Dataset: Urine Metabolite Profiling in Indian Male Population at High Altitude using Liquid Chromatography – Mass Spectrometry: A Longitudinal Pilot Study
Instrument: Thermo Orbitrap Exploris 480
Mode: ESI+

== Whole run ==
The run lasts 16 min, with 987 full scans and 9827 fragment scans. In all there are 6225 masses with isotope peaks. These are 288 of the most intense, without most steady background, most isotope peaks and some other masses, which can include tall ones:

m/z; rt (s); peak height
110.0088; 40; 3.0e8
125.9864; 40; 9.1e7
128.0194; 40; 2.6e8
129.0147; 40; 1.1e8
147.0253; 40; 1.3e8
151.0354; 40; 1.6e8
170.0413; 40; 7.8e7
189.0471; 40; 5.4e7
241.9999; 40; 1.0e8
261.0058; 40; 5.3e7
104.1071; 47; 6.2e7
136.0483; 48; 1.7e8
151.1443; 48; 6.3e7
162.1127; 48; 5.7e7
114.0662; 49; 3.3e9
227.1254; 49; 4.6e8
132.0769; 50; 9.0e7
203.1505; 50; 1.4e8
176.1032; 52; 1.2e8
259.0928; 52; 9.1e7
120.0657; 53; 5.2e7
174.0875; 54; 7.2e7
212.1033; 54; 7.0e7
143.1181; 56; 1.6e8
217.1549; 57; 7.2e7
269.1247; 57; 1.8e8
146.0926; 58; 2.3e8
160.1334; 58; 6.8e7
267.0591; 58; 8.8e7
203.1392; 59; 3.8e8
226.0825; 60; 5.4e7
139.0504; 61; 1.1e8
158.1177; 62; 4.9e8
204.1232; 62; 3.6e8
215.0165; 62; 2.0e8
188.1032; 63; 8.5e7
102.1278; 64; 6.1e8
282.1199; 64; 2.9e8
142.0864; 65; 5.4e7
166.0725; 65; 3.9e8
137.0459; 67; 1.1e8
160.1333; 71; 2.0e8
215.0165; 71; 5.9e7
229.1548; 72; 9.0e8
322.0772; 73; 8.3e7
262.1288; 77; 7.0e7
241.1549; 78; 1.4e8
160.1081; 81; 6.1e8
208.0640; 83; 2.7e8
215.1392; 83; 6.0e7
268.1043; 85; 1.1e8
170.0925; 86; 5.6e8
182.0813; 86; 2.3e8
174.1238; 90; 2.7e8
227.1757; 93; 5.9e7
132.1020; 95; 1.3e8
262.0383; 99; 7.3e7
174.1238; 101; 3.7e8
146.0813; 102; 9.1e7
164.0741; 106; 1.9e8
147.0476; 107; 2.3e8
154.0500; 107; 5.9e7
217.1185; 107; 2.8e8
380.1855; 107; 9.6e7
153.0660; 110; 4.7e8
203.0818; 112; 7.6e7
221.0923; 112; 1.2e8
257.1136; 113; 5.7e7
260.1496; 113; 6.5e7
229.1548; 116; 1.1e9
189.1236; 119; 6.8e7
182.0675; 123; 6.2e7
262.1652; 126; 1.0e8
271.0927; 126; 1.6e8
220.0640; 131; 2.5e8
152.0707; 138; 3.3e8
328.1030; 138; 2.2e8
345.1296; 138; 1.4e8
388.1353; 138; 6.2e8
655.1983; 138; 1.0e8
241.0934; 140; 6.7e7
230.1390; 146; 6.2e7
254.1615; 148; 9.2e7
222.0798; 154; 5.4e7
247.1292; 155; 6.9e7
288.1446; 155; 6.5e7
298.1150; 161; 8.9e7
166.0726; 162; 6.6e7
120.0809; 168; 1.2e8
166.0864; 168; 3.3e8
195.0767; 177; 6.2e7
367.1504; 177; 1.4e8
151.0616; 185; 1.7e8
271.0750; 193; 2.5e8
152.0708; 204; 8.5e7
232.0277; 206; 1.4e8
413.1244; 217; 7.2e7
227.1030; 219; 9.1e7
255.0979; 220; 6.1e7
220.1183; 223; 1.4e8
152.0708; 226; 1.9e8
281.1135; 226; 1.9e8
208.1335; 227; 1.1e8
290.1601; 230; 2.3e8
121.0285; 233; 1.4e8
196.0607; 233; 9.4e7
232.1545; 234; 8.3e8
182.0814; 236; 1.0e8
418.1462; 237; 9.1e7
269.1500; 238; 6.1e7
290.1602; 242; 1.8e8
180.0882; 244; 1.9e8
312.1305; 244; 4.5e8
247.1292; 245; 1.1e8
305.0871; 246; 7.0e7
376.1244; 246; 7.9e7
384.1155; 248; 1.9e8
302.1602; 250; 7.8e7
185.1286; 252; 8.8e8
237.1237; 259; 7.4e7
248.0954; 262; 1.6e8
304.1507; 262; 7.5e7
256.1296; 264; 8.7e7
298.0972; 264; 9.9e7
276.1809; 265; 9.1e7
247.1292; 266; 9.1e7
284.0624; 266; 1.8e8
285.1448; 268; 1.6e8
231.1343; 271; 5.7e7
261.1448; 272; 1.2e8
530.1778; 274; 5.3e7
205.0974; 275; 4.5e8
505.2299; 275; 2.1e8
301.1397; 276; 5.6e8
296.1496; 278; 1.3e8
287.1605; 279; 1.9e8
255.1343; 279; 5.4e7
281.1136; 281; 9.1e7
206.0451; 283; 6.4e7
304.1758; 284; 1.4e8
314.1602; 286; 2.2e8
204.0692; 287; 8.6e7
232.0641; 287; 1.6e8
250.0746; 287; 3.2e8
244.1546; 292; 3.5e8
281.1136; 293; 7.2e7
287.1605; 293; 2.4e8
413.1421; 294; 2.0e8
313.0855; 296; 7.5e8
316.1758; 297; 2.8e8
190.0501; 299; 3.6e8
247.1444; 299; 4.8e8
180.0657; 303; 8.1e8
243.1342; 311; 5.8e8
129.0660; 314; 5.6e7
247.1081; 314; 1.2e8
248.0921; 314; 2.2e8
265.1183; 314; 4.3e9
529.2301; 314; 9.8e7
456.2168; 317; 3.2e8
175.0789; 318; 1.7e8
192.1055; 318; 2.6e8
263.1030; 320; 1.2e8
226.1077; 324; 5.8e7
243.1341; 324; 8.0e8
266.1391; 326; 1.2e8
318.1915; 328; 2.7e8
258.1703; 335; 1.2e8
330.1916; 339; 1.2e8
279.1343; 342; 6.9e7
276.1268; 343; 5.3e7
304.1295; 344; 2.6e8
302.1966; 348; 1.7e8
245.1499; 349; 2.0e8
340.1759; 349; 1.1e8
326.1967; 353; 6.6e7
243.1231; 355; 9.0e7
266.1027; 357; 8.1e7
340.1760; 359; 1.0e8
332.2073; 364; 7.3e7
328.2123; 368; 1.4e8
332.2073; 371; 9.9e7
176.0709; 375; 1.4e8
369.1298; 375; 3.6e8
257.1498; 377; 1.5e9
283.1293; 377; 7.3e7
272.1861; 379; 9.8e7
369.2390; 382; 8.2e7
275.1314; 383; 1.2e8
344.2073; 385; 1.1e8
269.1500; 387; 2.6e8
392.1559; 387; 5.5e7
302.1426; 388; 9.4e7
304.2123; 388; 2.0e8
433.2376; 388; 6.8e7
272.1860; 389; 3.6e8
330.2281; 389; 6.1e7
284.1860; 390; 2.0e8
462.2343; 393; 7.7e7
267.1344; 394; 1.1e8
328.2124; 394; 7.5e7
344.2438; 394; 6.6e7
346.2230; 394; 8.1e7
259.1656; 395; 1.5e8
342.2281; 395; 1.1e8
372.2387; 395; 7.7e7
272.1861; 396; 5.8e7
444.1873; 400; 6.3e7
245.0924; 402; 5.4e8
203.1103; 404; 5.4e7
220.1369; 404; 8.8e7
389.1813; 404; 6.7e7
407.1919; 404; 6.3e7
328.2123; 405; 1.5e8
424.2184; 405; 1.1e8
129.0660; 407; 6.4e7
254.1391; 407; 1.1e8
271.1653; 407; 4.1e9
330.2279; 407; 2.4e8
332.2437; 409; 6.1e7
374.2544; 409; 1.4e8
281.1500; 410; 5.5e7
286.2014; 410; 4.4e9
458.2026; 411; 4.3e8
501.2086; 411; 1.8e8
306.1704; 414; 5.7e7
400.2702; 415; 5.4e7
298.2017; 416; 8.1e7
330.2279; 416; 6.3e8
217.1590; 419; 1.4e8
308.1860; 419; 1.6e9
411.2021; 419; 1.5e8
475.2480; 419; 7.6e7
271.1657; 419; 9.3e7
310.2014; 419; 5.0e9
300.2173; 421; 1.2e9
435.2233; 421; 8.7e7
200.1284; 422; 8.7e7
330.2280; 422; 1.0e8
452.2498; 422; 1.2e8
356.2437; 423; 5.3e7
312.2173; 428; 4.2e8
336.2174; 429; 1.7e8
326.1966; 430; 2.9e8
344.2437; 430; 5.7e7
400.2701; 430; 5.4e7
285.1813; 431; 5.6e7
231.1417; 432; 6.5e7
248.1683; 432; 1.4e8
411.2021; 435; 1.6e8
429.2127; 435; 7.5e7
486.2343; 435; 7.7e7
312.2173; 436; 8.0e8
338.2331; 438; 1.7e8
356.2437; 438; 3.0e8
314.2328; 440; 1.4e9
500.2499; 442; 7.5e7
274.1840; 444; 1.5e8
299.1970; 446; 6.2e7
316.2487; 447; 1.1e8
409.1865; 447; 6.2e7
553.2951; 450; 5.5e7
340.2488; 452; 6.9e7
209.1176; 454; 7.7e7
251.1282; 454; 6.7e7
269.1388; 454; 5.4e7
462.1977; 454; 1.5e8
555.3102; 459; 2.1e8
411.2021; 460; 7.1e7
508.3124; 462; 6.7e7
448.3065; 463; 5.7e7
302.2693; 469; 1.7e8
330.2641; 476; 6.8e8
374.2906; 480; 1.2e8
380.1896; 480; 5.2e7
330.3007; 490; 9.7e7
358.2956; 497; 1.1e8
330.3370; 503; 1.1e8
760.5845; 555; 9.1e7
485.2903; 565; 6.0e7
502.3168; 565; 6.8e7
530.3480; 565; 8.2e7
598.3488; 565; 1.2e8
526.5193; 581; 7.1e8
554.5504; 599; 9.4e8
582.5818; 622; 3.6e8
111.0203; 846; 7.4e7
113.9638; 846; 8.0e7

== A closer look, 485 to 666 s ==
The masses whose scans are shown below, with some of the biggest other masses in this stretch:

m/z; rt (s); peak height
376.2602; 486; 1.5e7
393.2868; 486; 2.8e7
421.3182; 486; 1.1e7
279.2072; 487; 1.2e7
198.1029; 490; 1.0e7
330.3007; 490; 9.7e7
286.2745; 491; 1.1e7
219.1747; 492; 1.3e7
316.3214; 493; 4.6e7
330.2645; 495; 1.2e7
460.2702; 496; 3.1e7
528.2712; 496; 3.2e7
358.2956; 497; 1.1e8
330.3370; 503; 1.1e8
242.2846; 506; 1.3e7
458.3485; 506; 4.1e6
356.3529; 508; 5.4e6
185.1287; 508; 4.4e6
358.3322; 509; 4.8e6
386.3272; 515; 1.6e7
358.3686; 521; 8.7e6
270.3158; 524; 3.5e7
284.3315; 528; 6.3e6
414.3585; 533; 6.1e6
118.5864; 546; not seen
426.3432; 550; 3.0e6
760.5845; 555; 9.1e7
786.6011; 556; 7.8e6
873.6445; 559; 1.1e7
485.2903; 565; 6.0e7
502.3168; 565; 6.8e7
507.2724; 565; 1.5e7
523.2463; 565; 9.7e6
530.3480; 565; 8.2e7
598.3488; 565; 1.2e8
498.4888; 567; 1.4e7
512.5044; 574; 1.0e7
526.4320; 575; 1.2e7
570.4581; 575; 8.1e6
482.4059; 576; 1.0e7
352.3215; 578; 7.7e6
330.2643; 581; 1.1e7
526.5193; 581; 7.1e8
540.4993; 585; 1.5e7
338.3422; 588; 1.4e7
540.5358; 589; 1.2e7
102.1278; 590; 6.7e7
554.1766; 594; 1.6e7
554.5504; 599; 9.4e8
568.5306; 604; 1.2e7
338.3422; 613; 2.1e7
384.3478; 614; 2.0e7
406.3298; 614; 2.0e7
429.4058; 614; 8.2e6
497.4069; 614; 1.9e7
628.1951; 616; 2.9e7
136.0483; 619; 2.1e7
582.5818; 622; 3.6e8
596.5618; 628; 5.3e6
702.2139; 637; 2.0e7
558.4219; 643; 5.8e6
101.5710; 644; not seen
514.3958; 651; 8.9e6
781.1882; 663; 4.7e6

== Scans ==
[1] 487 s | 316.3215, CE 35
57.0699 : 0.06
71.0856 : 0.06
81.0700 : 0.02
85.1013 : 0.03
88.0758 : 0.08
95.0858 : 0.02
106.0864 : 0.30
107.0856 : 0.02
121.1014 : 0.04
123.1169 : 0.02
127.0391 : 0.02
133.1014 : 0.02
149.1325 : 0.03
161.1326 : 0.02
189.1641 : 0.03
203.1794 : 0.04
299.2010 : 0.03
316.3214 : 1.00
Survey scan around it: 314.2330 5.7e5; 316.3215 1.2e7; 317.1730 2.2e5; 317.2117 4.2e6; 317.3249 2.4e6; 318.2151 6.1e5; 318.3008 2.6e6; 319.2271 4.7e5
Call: Ion formula probably C19H42NO2+.
Chance of each structure: FA 19:0, CCCCCCCCCCCCCCCCCCC(=O)O as [M+NH4]+, p=26%; Methyl stearate, CCCCCCCCCCCCCCCCCC(=O)OC as [M+NH4]+, p=12%; 2-[2-hydroxyethyl(pentadecyl)amino]ethanol, CCCCCCCCCCCCCCCN(CCO)CCO as [M+H]+, p=4%; none of these, p=58%

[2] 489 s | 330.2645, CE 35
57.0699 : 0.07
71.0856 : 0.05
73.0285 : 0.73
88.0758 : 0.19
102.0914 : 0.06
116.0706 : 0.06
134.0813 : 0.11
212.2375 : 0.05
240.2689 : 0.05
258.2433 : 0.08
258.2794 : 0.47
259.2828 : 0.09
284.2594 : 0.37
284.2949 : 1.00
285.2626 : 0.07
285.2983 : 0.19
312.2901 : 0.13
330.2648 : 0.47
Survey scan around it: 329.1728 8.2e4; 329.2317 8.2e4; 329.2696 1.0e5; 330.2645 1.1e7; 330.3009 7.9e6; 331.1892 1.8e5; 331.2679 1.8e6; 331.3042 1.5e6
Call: Mass differences fit CH2O2 to 284.2594. Ion formula probably C18H36NO4+.

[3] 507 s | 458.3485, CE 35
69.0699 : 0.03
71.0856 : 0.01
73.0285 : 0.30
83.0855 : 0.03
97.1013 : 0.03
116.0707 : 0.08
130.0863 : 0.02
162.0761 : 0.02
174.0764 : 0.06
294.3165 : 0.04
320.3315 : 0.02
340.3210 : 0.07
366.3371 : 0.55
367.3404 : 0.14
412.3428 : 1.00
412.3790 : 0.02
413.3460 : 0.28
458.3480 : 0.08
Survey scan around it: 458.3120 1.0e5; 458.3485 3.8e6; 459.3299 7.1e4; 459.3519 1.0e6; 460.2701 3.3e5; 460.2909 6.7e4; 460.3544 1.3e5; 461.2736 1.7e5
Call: Ion formula probably C25H48NO6+.
Chance of each structure for C25H47NO6 [M]+: tris(1-carboxyethyl)-hexadecylazanium, CCCCCCCCCCCCCCCC[N+](C(C)C(=O)[O-])(C(C)C(=O)O)C(C)C(=O)O, p=24%; none of these, p=76%

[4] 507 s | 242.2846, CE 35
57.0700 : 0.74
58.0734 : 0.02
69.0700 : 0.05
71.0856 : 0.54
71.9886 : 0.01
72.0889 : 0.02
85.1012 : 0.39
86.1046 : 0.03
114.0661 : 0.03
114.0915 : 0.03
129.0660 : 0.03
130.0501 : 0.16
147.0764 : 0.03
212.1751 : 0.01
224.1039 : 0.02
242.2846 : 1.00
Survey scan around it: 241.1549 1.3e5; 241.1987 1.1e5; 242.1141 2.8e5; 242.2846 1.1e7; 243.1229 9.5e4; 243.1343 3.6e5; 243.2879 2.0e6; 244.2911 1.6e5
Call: The ion is C16H36N+. Likely class: Organonitrogen compounds.

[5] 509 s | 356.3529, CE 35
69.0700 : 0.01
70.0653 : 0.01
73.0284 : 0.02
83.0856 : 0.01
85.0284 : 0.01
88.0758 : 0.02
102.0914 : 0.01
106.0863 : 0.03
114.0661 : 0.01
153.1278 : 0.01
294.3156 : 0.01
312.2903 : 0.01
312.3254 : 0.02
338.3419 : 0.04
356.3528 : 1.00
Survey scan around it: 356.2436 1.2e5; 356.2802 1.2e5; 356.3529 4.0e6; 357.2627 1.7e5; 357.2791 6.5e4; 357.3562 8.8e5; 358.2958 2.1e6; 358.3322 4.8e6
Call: The ion is C22H46NO2+.

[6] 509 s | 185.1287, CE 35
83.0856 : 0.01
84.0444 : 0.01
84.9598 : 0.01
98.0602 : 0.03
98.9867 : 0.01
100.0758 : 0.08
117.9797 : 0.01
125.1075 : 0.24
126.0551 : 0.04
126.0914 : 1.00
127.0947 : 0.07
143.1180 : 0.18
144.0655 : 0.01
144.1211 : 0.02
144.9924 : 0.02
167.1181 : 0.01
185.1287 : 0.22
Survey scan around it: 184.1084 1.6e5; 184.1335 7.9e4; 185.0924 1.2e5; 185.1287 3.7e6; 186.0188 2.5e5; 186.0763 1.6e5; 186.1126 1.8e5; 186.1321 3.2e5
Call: The ion is C9H17N2O2+.

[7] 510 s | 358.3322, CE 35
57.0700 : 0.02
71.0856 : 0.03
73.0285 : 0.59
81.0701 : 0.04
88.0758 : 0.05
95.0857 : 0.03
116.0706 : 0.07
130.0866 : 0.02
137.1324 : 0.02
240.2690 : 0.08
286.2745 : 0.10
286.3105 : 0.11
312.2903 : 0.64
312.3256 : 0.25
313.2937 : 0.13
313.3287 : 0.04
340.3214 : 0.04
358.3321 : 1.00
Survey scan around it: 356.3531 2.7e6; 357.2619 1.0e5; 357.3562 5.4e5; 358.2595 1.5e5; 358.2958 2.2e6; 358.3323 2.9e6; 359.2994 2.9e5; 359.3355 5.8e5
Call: Fragments: 312.3256 C20H42NO+, 312.2903 C19H38NO2+, 286.3105 C18H40NO+, 286.2745 C17H36NO2+, 240.2690 C16H34N+, 73.0285 C3H5O2+. The ion is C21H44NO3+.

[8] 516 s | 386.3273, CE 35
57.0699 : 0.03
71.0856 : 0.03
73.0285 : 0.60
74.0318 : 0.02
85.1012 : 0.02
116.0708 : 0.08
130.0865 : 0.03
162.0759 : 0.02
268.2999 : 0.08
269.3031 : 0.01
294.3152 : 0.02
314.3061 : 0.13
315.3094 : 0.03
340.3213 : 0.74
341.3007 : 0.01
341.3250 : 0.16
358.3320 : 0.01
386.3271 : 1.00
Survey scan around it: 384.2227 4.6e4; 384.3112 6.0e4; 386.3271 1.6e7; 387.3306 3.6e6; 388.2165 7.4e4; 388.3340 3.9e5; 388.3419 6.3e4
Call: Fragment formulas: 340.3213 C21H42NO2+, 73.0285 C3H5O2+. Ion formula probably C22H44NO4+. Likely class: Carboxylic acids and derivatives.

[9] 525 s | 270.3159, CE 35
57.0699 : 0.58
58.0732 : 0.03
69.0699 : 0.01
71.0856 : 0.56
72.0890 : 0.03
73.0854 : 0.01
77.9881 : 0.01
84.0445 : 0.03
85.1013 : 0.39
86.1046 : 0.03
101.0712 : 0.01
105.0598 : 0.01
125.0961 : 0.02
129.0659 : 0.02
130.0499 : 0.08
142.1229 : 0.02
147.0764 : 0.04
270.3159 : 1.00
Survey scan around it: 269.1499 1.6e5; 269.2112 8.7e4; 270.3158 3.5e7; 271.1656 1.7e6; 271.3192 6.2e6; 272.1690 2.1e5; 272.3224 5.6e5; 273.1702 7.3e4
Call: The ion is C18H40N+. Likely class: Organonitrogen compounds.

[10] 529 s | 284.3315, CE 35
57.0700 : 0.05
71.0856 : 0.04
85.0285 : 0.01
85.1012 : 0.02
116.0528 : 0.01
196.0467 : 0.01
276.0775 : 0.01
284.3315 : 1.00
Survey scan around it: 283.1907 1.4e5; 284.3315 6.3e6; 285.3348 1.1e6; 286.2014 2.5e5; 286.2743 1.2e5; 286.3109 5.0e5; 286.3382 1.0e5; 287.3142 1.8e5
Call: The ion is C19H42N+.

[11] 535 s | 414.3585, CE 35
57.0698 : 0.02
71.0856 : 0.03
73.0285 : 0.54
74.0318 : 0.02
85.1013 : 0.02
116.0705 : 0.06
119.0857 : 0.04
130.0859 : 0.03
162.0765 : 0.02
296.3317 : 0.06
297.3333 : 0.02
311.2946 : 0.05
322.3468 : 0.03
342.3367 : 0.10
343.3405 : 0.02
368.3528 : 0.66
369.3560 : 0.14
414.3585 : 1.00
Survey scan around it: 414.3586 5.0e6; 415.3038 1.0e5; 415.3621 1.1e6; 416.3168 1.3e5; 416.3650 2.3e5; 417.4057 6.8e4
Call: The ion is C24H48NO4+.

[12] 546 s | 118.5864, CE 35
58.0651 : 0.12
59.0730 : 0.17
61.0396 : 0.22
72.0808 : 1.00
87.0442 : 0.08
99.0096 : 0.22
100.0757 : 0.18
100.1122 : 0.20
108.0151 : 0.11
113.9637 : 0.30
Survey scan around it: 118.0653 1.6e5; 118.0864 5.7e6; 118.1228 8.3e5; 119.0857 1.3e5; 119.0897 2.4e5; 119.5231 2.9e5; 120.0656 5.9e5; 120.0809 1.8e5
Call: Formula: undetermined. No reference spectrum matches.

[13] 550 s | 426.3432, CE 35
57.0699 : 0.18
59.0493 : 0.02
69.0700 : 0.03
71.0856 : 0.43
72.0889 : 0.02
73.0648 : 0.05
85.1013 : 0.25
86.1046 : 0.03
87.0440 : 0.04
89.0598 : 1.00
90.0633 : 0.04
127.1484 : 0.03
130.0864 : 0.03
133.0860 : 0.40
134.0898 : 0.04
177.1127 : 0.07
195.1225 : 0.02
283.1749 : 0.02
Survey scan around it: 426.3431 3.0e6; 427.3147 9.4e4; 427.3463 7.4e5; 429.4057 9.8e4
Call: Assigned product ions: 177.1127 C8H17O4+, 133.0860 C6H13O3+, 89.0598 C4H9O2+, 85.1013 C6H13+, 71.0856 C5H11+, 57.0699 C4H9+. Tentatively CCCCCCCCCOCCOCCOCCOCCOCCOCCO or a related isomer (C21H44O7, [M+NH4]+).
Chance of each structure for C21H44O7 [M+NH4]+: CCCCCCCCCOCCOCCOCCOCCOCCOCCO, p=37%; CC(C)CCCCCCOCCOCCOCCOCCOCCOCCO (in silico), p=4%; none of these, p=59%

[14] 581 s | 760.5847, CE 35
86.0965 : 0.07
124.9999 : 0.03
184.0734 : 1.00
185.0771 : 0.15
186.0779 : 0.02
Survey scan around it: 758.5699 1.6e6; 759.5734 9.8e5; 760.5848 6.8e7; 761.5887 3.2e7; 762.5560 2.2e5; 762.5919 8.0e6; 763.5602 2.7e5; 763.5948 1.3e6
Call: Fragment formulas: 184.0734 C5H15NO4P+, 86.0965 C5H12N+. [M+H]+ of PC 34:1, C42H82NO8P (rule-based lipid annotation).

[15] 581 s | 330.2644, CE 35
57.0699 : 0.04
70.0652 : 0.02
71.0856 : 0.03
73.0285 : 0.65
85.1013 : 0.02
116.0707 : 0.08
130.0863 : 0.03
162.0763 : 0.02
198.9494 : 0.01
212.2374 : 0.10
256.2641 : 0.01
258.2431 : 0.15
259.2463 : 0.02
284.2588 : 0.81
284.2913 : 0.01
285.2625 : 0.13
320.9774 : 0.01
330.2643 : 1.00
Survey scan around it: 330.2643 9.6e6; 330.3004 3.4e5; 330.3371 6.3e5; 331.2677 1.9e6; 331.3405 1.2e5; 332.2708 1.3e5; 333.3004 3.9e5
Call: The ion is C18H36NO4+. Likely class: Carboxylic acids and derivatives.

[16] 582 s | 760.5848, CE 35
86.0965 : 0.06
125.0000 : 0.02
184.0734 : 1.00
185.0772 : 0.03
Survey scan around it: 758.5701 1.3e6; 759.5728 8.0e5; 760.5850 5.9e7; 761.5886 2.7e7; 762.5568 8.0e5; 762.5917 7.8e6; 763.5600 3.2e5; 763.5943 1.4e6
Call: C42H83NO8P+; most likely C42H82NO8P as [M+H]+. No structure assigned. Likely class: Glycerophospholipids.

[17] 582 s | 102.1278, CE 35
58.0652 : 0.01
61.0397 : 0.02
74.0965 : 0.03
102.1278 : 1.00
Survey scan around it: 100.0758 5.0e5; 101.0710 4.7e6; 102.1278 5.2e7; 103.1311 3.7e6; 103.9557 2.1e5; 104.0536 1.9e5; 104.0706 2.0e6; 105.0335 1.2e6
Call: Fragment formulas: 74.0965 C4H12N+, 58.0652 C3H8N+. The ion is C6H16N+. Likely class: Organonitrogen compounds. Possibly formed in the source.

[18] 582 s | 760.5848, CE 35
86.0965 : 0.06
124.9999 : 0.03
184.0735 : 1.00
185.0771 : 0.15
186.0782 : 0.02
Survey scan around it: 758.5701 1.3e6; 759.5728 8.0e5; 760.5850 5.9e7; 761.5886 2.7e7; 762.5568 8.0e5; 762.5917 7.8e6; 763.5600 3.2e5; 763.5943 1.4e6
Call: Fragment formulas: 184.0735 C5H15NO4P+, 86.0965 C5H12N+. [M+H]+ of PC 34:1, C42H82NO8P (rule-based lipid annotation). Sum composition; the individual chains are not resolved.

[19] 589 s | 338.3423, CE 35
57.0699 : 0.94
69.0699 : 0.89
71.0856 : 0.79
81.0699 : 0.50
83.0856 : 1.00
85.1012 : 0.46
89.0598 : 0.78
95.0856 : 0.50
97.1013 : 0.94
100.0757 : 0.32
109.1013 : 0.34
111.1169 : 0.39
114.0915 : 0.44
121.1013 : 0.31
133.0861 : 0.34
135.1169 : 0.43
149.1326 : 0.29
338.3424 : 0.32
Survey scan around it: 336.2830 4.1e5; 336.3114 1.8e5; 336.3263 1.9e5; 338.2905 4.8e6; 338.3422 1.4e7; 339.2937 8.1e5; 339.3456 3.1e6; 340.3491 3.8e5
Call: C22H44NO+; most likely C22H43NO as [M+H]+. No structure assigned.

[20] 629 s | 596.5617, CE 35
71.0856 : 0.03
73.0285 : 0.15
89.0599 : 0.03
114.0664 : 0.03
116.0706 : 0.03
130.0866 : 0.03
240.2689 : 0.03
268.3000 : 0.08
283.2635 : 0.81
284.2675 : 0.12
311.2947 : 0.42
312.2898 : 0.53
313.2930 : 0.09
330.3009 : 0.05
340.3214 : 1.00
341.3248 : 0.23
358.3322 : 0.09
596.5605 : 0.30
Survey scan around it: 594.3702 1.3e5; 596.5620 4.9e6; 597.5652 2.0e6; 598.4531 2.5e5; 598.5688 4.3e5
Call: Fragment formulas: 340.3214 C21H42NO2+, 312.2898 C19H38NO2+, 311.2947 C20H39O2+, 283.2635 C18H35O2+. The ion is C37H74NO4+.

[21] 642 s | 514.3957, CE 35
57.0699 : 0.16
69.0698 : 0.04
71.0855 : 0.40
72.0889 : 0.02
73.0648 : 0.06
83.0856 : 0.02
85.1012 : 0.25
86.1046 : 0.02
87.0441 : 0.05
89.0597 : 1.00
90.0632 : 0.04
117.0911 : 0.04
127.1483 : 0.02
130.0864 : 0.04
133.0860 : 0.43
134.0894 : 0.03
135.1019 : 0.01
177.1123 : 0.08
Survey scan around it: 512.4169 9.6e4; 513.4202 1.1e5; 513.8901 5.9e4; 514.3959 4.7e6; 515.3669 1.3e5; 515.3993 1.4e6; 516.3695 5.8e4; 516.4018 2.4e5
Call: C25H56NO9+; most likely C25H52O9 as [M+NH4]+. No structure assigned. Likely class: Organooxygen compounds.
Chance of each structure for C25H52O9 [M+NH4]+: CCCCCCCCCOCCOCCOCCOCCOCCOCCOCCOCCO, p=46%; CC(C)CCCCCCOCCOCCOCCOCCOCCOCCOCCOCCO (in silico), p=3%; none of these, p=51%

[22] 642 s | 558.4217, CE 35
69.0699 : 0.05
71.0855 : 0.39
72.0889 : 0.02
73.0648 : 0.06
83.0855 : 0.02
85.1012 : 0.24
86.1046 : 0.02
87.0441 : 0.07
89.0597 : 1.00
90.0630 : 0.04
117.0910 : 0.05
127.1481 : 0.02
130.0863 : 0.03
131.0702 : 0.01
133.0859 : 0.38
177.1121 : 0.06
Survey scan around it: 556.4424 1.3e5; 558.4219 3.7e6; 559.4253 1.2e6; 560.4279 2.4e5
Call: Peaks explained: 133.0859 C6H13O3+, 89.0597 C4H9O2+, 87.0441 C4H7O2+, 85.1012 C6H13+, 73.0648 C4H9O+, 71.0855 C5H11+. [M+NH4]+ of C27H56O10; best candidate, uncertain: CCCCCCCCCOCCOCCOCCOCCOCCOCCOCCOCCOCCO. Likely class: Organooxygen compounds.
Chance of each structure for C27H56O10 [M+NH4]+: CCCCCCCCCOCCOCCOCCOCCOCCOCCOCCOCCOCCO, p=56%; none of these, p=44%

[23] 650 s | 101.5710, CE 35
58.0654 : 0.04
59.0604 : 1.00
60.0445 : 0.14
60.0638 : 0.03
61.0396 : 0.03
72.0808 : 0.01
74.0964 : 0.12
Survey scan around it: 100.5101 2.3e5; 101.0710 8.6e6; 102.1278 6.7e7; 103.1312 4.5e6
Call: Formula: undetermined. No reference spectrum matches.

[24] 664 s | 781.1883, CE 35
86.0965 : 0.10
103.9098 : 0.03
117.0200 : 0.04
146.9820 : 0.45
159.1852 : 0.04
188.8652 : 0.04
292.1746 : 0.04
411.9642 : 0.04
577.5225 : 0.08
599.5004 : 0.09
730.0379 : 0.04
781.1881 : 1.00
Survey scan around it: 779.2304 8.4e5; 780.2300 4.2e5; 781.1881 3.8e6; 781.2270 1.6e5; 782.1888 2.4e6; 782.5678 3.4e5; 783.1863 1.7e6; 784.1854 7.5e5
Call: Low-mass fragments fit 159.1852 C9H23N2+, 86.0965 C5H12N+. Often a marker: 86.0965 (leucine or isoleucine immonium); isomers are possible. Formula: undetermined. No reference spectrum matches.

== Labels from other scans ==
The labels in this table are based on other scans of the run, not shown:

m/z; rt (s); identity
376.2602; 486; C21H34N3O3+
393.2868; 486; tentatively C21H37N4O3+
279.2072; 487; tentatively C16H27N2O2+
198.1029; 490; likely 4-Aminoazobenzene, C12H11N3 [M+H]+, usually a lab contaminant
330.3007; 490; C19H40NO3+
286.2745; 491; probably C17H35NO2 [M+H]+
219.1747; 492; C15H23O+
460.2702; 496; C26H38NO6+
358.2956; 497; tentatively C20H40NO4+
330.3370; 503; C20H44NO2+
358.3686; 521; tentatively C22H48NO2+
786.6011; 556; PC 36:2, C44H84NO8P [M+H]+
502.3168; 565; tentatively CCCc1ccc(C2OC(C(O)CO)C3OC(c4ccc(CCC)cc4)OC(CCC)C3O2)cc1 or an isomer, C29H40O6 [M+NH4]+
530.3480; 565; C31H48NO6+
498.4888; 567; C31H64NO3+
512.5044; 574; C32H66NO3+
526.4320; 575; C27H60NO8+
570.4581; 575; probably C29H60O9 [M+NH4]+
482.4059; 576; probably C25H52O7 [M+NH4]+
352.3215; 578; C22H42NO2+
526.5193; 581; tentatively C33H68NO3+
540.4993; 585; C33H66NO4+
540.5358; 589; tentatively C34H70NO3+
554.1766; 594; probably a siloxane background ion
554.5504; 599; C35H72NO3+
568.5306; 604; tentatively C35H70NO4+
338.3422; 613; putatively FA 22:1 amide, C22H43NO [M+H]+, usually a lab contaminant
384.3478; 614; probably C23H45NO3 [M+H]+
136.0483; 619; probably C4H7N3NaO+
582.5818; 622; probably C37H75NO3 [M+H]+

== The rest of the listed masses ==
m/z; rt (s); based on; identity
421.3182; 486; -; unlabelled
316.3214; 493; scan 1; tentatively C19H42NO2+
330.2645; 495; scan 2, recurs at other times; tentatively C18H36NO4+ (perhaps background, or a peak's tail)
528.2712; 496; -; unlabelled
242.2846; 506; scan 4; C16H36N+
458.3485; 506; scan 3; tentatively C25H48NO6+
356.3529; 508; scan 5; C22H46NO2+
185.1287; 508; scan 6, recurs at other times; C9H17N2O2+ (perhaps background, or a peak's tail)
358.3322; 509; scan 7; C21H44NO3+
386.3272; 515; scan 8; tentatively C22H44NO4+
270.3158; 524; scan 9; C18H40N+
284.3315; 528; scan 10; C19H42N+
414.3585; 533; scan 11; C24H48NO4+
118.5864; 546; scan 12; unlabelled
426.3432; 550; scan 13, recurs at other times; tentatively CCCCCCCCCOCCOCCOCCOCCOCCOCCO or an isomer, C21H44O7 [M+NH4]+, usually a lab contaminant (perhaps background, or a peak's tail)
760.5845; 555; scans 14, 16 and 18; PC 34:1, C42H82NO8P [M+H]+
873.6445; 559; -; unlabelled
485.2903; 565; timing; probably [M+H]+ of the molecule that gives 502.3168 (C29H40O6)
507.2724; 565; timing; probably [M+Na]+ of the molecule that gives 502.3168 (C29H40O6)
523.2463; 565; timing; probably [M+K]+ of the molecule that gives 502.3168 (C29H40O6)
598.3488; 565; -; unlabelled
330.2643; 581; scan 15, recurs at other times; C18H36NO4+ (perhaps background, or a peak's tail)
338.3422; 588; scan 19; probably C22H43NO [M+H]+
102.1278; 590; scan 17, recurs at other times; C6H16N+ (perhaps background, or a peak's tail)
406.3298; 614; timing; probably [M+Na]+ of the molecule that gives 384.3478 (C23H45NO3)
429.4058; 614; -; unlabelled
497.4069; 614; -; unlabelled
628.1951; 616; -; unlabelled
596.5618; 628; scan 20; C37H74NO4+
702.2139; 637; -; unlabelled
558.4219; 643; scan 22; tentatively CCCCCCCCCOCCOCCOCCOCCOCCOCCOCCOCCOCCO, C27H56O10 [M+NH4]+, usually a lab contaminant
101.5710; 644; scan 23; unlabelled
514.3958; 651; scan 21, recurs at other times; probably C25H52O9 [M+NH4]+ (perhaps background, or a peak's tail)
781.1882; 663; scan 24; unlabelled

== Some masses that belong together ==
- At 565 s, 4 masses probably come from one molecule, tentatively CCCc1ccc(C2OC(C(O)CO)C3OC(c4ccc(CCC)cc4)OC(CCC)C3O2)cc1 or an isomer (C29H40O6): 502.3168 [M+NH4]+, 485.2903 [M+H]+, 507.2724 [M+Na]+ and 523.2463 [M+K]+.
- At 614 s, 2 masses probably come from one molecule, C23H45NO3: 384.3478 [M+H]+ and 406.3298 [M+Na]+.